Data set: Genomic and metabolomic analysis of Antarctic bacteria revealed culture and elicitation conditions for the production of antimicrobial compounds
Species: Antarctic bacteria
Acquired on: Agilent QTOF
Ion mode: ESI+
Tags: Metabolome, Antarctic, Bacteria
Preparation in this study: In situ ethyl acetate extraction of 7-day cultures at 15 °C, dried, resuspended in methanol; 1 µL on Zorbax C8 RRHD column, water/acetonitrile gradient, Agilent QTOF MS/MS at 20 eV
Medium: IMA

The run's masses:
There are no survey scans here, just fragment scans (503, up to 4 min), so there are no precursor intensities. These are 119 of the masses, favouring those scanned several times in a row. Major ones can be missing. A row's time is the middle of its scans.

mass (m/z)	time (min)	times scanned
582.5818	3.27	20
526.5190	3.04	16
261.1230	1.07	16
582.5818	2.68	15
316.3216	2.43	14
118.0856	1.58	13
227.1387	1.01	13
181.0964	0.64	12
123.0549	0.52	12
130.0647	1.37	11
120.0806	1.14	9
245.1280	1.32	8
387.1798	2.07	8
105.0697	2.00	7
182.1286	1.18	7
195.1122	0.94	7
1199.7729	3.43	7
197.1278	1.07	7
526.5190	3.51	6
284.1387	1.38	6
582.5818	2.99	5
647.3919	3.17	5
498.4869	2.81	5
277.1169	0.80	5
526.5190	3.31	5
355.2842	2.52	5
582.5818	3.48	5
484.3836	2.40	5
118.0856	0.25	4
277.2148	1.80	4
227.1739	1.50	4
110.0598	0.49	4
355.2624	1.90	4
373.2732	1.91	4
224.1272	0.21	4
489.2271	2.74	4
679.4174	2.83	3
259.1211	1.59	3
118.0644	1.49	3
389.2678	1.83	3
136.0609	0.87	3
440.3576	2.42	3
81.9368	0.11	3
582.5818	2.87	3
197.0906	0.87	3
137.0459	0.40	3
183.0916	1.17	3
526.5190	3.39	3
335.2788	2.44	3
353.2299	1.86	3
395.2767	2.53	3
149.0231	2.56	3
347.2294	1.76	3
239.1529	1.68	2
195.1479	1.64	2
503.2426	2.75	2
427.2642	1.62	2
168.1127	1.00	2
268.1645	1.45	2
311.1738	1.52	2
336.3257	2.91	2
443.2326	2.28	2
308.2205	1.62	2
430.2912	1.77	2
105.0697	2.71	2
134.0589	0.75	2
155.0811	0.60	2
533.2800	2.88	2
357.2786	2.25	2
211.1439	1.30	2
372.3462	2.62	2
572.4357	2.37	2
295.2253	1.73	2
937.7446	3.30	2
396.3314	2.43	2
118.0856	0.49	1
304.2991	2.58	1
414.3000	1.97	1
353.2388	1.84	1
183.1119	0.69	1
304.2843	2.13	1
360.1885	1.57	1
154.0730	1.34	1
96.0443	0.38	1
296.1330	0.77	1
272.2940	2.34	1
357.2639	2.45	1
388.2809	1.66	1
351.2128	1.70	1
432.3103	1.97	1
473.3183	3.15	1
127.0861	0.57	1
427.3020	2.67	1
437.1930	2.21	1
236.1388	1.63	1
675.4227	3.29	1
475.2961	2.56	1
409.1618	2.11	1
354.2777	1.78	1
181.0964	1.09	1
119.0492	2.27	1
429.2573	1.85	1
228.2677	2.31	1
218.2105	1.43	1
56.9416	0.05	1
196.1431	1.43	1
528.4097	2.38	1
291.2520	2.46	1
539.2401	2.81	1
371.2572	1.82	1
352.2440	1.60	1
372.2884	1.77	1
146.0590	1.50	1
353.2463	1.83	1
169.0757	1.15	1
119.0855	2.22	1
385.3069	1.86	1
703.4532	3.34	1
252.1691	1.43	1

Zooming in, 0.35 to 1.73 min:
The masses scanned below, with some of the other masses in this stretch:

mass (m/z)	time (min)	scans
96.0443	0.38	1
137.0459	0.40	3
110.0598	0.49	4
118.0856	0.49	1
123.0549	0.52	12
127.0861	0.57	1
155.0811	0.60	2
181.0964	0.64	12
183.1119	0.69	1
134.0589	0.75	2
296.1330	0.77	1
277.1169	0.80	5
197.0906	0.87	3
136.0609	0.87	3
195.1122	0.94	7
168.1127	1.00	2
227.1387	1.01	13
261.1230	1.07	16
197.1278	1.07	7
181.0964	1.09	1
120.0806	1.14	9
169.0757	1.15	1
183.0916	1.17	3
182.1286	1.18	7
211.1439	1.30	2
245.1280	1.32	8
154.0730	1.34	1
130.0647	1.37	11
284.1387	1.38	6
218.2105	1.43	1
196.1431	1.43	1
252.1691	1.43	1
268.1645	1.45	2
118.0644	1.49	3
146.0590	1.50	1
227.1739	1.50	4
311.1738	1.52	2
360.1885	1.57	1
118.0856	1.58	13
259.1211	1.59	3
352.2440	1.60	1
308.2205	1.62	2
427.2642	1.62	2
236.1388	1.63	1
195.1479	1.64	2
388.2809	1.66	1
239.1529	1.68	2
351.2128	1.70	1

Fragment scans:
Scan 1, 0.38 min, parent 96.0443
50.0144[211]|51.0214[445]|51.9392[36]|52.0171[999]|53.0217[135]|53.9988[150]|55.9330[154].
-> Ion C5H6NO+, likely [M+H]+ of C5H5NO; structure open. This scan alone may not settle the call. Estimated probability 0.90.
Fragment ions: 51.0214: C4H3+ loss of CH3NO; 52.0171: C3H2N+ loss of C2H4O; 53.9988: C2NO+ loss of C3H6
Chance of each structure for C5H5NO [M+H]+: 33% 2-Pyridone, O=c1cccc[nH]1; 3% 3-hydroxypyridine, Oc1cccnc1; 64% not listed

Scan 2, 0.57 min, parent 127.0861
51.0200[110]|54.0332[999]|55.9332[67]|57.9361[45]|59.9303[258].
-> Ion C6H11N2O+, likely [M+H]+ of C6H10N2O; structure open. Estimated probability 0.85.
Fragment ions: 54.0332: C3H4N+ loss of C3H7NO

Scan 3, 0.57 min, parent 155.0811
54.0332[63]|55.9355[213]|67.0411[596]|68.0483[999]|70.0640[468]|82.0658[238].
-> Ion C7H11N2O2+, likely [M+H]+ of C7H10N2O2; structure open. Estimated probability 0.92.
Fragment ions: 54.0332: C3H4N+ loss of C4H7NO2; 68.0483: C4H6N+ loss of C3H5NO2; 70.0640: C4H8N+ loss of C3H3NO2; 82.0658: C5H8N+ loss of C2H3NO2
Chance of each structure for C7H10N2O2 [M+H]+: 43% Cyclo-prolylglycine, O=C1NCC(=O)N2CCCC12; 10% CN1C(=O)C2CNCC2C1=O; 47% not listed

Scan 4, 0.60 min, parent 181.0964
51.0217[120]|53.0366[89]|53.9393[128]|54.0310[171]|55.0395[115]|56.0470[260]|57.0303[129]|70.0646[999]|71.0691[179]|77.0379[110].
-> Tentative composition C9H13N2O2+. Estimated probability 0.84.
Fragment ions: 51.0217: C4H3+ loss of C5H10N2O2; 70.0646: C4H8N+ loss of C5H5NO2; 77.0379: C6H5+ loss of C3H8N2O2

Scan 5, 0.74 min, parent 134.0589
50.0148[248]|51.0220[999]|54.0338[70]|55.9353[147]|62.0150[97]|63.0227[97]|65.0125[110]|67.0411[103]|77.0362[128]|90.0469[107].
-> Ion C8H8NO+, likely [M+H]+ of C8H7NO; structure open. Estimated probability 0.88.
Fragment ions: 51.0220: C4H3+ loss of C4H5NO; 54.0338: C3H4N+ loss of C5H4O; 63.0227: C5H3+ loss of C3H5NO

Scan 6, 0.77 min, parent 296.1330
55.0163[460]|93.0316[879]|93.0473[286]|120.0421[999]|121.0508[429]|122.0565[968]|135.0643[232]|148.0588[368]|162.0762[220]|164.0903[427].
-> [M+H]+ of C12H17N5O4, probably N6,N6-Dimethyladenosine, CN(C)c1ncnc2c1ncn2C1OC(CO)C(O)C1O. Estimated probability 0.73.
Fragment ions: 121.0508: C5H5N4+ loss of C7H13NO4; 135.0643: C5H11O4+ (*C1OC(CO)C(O)C1O); 164.0903: C6H14NO4+ loss of C6H4N4
Chance of each structure for C12H17N5O4 [M+H]+: 73% N6,N6-Dimethyladenosine, CN(C)c1ncnc2c1ncn2C1OC(CO)C(O)C1O; 27% not listed

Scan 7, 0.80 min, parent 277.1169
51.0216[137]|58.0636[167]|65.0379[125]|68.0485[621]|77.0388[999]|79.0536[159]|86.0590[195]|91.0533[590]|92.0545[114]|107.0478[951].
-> Tentatively cyclo(3-Hydroxy-Pro-Tyr), O=C1NC(Cc2ccc(O)cc2)C(=O)N2CC(O)CC12 or a related isomer (C14H16N2O4, [M+H]+). Estimated probability 0.62.
Fragment ions: 51.0216: C4H3+; 58.0636: C3H8N+; 65.0379: C5H5+; 68.0485: C4H6N+; 77.0388: C6H5+; 79.0536: C6H7+ loss of C8H10N2O4; 86.0590: C4H8NO+ loss of C10H9NO3; 91.0533: C7H7+ loss of C7H10N2O4; 107.0478: C7H7O+ loss of C7H10N2O3

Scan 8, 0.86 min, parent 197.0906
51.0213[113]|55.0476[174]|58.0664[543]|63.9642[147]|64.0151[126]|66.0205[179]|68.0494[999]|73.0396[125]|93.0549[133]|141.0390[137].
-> Composition C9H13N2O3+; not identified further. This scan alone may not settle the call. Estimated probability 0.95.
Fragment ions: 51.0213: C4H3+ loss of C5H10N2O3; 58.0664: C3H8N+ loss of C6H5NO3; 68.0494: C4H6N+ loss of C5H7NO3; 73.0396: C2H5N2O+ loss of C7H8O2; 93.0549: C3H9O3+ loss of C6H4N2

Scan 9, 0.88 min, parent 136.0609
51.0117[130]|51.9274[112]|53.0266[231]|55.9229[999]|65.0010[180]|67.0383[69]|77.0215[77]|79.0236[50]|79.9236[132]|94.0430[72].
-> Composition C5H6N5+; not identified further. This scan alone may not settle the call. Much of the strong signal is not assigned to this ion.

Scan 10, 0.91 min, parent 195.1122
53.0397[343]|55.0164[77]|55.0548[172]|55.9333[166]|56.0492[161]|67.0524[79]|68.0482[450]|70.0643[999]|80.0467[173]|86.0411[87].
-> Likely O=C1C2CCCN2C(=O)C2CCCN12 or a close isomer (C10H14N2O2, [M+H]+). Estimated probability 0.70.
Fragment ions: 53.0397: C4H5+ loss of C6H10N2O2; 55.0164: C3H3O+ loss of C7H12N2O; 55.0548: C4H7+ loss of C6H8N2O2; 56.0492: C3H6N+ loss of C7H9NO2; 67.0524: C5H7+ loss of C5H8N2O2; 68.0482: C4H6N+ loss of C6H9NO2; 70.0643: C4H8N+ loss of C6H7NO2

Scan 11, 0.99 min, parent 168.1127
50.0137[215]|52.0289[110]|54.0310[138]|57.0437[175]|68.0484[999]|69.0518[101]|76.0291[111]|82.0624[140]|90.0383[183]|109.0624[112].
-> Ion C8H14N3O+, likely [M+H]+ of C8H13N3O; structure open. This scan alone may not settle the call. Estimated probability 0.81.
Fragment ions: 57.0437: C2H5N2+ loss of C6H9NO; 68.0484: C4H6N+ loss of C4H8N2O

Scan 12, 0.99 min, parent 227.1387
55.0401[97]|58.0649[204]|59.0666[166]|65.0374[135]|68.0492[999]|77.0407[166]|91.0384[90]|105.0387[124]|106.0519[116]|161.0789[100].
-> Ion C11H19N2O3+, likely [M+H]+ of C11H18N2O3; structure open. Estimated probability 0.82.
Fragment ions: 58.0649: C3H8N+ loss of C8H11NO3; 65.0374: C5H5+ loss of C6H14N2O3; 68.0492: C4H6N+ loss of C7H13NO3; 91.0384: C3H7O3+ loss of C8H12N2

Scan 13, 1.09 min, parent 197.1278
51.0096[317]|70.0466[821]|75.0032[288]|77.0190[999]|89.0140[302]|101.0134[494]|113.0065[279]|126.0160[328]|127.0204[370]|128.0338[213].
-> Tentative composition C10H17N2O2+. This scan alone may not settle the call. Much of the strong signal is not assigned to this ion.

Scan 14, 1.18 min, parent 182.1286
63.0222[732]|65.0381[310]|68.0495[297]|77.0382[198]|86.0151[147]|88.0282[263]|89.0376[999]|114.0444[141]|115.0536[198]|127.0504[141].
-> Tentative composition C9H16N3O+. Estimated probability 0.60.
Fragment ions: 63.0222: C5H3+ loss of C4H13N3O; 65.0381: C5H5+ loss of C4H11N3O; 68.0495: C4H6N+ loss of C5H10N2O; 77.0382: C6H5+ loss of C3H11N3O; 89.0376: C7H5+

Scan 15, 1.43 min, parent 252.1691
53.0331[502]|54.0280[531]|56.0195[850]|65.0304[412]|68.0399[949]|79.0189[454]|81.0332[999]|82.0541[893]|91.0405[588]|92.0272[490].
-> Not annotated.

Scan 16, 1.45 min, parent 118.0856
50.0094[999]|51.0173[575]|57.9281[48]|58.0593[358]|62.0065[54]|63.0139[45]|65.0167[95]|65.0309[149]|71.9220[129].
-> Composition C5H12NO2+; not identified further. This scan alone may not settle the call. Much of the strong signal is not assigned to this ion.

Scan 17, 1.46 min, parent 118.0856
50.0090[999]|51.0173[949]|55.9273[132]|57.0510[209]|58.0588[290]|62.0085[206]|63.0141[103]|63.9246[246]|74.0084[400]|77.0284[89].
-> Composition C5H12NO2+; not identified further. This scan alone may not settle the call. Much of the strong signal is not assigned to this ion.

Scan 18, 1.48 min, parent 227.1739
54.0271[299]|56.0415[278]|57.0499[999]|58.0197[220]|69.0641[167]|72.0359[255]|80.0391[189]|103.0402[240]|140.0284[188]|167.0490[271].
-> Tentative composition C12H23N2O2+. This scan alone may not settle the call. Much of the strong signal is not assigned to this ion.

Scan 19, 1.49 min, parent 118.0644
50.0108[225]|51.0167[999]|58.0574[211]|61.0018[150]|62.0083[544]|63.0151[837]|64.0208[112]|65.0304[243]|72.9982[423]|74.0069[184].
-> Tentative composition C8H8N+. Much of the strong signal is not assigned to this ion.

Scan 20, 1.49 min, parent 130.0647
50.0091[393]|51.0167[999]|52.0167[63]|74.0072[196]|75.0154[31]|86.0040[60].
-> Tentative composition C9H8N+. Much of the strong signal is not assigned to this ion.

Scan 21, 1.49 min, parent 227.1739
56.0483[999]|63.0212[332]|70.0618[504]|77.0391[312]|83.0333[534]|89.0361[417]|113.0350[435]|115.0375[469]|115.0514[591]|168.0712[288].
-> Tentative composition C12H23N2O2+. This scan alone may not settle the call. Much of the strong signal is not assigned to this ion.

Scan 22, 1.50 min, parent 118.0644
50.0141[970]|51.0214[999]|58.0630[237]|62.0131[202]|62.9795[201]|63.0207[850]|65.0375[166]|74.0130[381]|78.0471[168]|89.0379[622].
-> Composition C8H8N+; not identified further. Estimated probability 1.00.
Fragment ions: 51.0214: C4H3+ loss of C4H5N; 65.0375: C5H5+ loss of C3H3N; 89.0379: C7H5+ loss of CH3N

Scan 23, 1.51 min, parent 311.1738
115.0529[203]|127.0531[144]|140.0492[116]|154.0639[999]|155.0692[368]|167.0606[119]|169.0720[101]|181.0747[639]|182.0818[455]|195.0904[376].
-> Ion C19H23N2O2+, likely [M+H]+ of C19H22N2O2; structure open. Estimated probability 0.78.
Fragment ions: 115.0529: C9H7+ loss of C10H16N2O2; 127.0531: C10H7+ loss of C9H16N2O2; 140.0492: C10H6N+ loss of C9H17NO2; 154.0639: C11H8N+ loss of C8H15NO2; 167.0606: C11H7N2+ loss of C8H16O2; 181.0747: C12H9N2+ loss of C7H14O2; 195.0904: C13H11N2+ loss of C6H12O2
Chance of each structure for C19H22N2O2 [M+H]+: 8% O=C(O)CCCCCCCc1nccc2c1[nH]c1ccccc12 (in silico); 6% CC(C)(O)C1CCC(Cc2nccc3c2[nH]c2ccccc23)O1; 6% n-pentyl beta-carboline-1-propionate, CCCCCOC(=O)CCc1nccc2c1[nH]c1ccccc12; 80% not listed

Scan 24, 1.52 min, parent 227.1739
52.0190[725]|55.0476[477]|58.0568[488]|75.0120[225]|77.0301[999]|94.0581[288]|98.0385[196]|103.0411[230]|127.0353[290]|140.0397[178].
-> Tentative composition C12H23N2O2+. This scan alone may not settle the call. Much of the strong signal is not assigned to this ion.

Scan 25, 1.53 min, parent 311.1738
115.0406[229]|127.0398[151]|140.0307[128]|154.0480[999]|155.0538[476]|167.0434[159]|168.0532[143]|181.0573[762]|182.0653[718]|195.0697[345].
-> Tentative composition C19H23N2O2+. This scan alone may not settle the call. Much of the strong signal is not assigned to this ion.

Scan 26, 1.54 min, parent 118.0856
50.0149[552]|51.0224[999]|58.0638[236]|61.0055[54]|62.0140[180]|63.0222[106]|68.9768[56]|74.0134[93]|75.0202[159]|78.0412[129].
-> Tentative composition C5H12NO2+. Estimated probability 0.67. Class: Carboxylic acids and derivatives.
Fragment ions: 51.0224: C4H3+; 58.0638: C3H8N+ loss of C2H4O2

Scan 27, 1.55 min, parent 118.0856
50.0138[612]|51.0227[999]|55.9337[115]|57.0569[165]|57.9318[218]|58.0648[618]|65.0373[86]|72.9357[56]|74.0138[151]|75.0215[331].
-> Tentative composition C5H12NO2+. Estimated probability 0.57.
Fragment ions: 51.0227: C4H3+; 58.0648: C3H8N+ loss of C2H4O2; 65.0373: C5H5+ loss of 2 H2O + NH3

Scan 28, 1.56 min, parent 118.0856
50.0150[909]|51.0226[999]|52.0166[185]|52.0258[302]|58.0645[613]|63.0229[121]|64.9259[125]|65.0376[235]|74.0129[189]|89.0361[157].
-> Tentative composition C5H12NO2+. Estimated probability 0.67.
Fragment ions: 51.0226: C4H3+; 58.0645: C3H8N+ loss of C2H4O2; 65.0376: C5H5+ loss of 2 H2O + NH3

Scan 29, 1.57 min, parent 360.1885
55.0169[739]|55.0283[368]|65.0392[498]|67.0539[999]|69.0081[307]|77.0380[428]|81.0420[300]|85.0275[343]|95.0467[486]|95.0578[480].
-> Low-mass fragments fit 69.0081 C2HN2O+, 65.0392 C5H5+, 55.0283 C2H3N2+, 55.0169 C3H3O+.

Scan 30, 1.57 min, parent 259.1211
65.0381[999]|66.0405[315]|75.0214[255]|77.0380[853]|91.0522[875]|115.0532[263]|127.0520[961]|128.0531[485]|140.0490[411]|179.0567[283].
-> Tentative composition C18H15N2+. This ion alone may not settle the call. Much of the strong signal is not assigned to this ion.

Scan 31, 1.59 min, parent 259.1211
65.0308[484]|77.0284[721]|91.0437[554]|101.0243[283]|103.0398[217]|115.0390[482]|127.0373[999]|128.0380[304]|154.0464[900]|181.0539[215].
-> Composition C18H15N2+; not identified further. This scan alone may not settle the call. Much of the strong signal is not assigned to this ion.

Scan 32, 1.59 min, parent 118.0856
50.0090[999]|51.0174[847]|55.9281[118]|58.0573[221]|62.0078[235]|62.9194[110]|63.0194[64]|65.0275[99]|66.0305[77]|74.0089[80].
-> Composition C5H12NO2+; not identified further. This scan alone may not settle the call. Much of the strong signal is not assigned to this ion.

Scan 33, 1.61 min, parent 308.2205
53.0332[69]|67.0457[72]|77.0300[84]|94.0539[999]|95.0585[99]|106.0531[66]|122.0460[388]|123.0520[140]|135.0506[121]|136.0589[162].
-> Tentative composition C18H30NO3+. This scan alone may not settle the call. Much of the strong signal is not assigned to this ion.

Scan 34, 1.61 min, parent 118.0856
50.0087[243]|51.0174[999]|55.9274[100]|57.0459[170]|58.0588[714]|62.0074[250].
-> Composition C5H12NO2+; not identified further. This scan alone may not settle the call. Much of the strong signal is not assigned to this ion.

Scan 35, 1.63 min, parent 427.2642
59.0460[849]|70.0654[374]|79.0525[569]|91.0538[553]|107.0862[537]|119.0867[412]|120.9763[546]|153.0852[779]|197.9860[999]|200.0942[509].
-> Low-mass fragments fit 107.0862 C8H11+, 70.0654 C4H8N+. Possible markers: 70.0654 (proline immonium).

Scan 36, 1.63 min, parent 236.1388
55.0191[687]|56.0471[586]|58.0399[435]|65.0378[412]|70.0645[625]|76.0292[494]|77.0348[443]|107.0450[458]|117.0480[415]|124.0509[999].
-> Low-mass fragments fit 70.0645 C4H8N+, 55.0191 C3H3O+. Possible markers: 70.0645 (proline immonium). Ranked ion formulas (unconfirmed): C12H18N3O2+ 0.19.

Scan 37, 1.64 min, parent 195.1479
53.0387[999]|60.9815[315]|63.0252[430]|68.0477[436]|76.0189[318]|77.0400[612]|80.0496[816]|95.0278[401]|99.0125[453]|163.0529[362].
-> Tentative composition C11H19N2O+. This scan alone may not settle the call.

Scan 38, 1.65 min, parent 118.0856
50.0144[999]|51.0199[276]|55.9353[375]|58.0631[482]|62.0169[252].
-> Tentative composition C5H12NO2+. Much of the strong signal is not assigned to this ion.

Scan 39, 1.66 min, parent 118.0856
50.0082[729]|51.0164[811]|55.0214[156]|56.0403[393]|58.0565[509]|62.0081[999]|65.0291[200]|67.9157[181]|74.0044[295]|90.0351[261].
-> Composition C5H12NO2+; not identified further. This scan alone may not settle the call. Much of the strong signal is not assigned to this ion.

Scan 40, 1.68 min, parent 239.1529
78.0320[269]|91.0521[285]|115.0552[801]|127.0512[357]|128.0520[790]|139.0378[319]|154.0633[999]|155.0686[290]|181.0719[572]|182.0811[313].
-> Tentative composition C16H19N2+. Much of the strong signal is not assigned to this ion.

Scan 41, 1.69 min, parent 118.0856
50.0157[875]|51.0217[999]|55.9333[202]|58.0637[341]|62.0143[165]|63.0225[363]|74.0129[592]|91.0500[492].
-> Tentative composition C5H12NO2+. Estimated probability 0.67.
Fragment ions: 51.0217: C4H3+; 58.0637: C3H8N+ loss of C2H4O2

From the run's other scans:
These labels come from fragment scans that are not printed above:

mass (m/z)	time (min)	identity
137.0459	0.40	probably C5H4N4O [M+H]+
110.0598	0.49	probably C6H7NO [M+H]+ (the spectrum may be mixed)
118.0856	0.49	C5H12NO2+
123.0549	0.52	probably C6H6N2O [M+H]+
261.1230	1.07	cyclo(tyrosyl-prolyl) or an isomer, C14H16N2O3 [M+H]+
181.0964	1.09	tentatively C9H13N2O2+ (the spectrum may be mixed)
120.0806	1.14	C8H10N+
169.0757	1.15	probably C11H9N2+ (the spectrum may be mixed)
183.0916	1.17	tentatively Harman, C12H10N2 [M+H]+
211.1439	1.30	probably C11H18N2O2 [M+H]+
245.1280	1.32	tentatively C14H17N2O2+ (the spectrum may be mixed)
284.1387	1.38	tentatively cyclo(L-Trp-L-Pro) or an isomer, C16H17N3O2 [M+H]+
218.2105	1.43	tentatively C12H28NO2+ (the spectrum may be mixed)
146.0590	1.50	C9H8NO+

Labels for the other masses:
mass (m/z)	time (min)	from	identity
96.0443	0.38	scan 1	probably C5H5NO [M+H]+
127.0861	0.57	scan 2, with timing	probably [M+NH4]+ of the molecule that gives 110.0598 (C6H7NO)
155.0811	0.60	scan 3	probably C7H10N2O2 [M+H]+
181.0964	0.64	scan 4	tentatively C9H13N2O2+
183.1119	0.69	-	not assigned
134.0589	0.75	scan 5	probably C8H7NO [M+H]+
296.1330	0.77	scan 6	likely N6,N6-Dimethyladenosine, C12H17N5O4 [M+H]+
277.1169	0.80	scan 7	tentatively cyclo(3-Hydroxy-Pro-Tyr) or an isomer, C14H16N2O4 [M+H]+
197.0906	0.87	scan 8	probably C9H13N2O3+
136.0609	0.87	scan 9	probably C5H6N5+ (the spectrum may be mixed)
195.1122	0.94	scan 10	likely O=C1C2CCCN2C(=O)C2CCCN12 or an isomer, C10H14N2O2 [M+H]+
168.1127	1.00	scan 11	probably C8H13N3O [M+H]+
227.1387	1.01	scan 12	probably C11H18N2O3 [M+H]+
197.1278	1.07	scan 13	tentatively C10H17N2O2+ (the spectrum may be mixed)
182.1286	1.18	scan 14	tentatively C9H16N3O+
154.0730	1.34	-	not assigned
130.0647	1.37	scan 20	tentatively C9H8N+ (the spectrum may be mixed)
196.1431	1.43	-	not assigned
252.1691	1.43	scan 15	not assigned
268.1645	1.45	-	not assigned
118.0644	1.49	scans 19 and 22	tentatively C8H8N+ (the spectrum may be mixed)
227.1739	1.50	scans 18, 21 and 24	tentatively C12H23N2O2+ (the spectrum may be mixed)
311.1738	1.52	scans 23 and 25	probably C19H22N2O2 [M+H]+
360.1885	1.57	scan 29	not assigned
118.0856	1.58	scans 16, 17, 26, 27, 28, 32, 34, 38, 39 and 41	probably C5H12NO2+ (the spectrum may be mixed)
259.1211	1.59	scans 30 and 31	tentatively C18H15N2+ (the spectrum may be mixed)
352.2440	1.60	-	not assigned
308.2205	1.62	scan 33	tentatively C18H30NO3+ (the spectrum may be mixed)
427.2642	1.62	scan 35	not assigned
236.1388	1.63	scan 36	not assigned
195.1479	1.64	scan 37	tentatively C11H19N2O+
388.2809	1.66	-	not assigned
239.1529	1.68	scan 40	tentatively C16H19N2+ (the spectrum may be mixed)
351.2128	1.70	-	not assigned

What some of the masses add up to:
- At 0.49 min, 2 masses probably come from one molecule, C6H7NO: 110.0598 [M+H]+ and 127.0861 [M+NH4]+.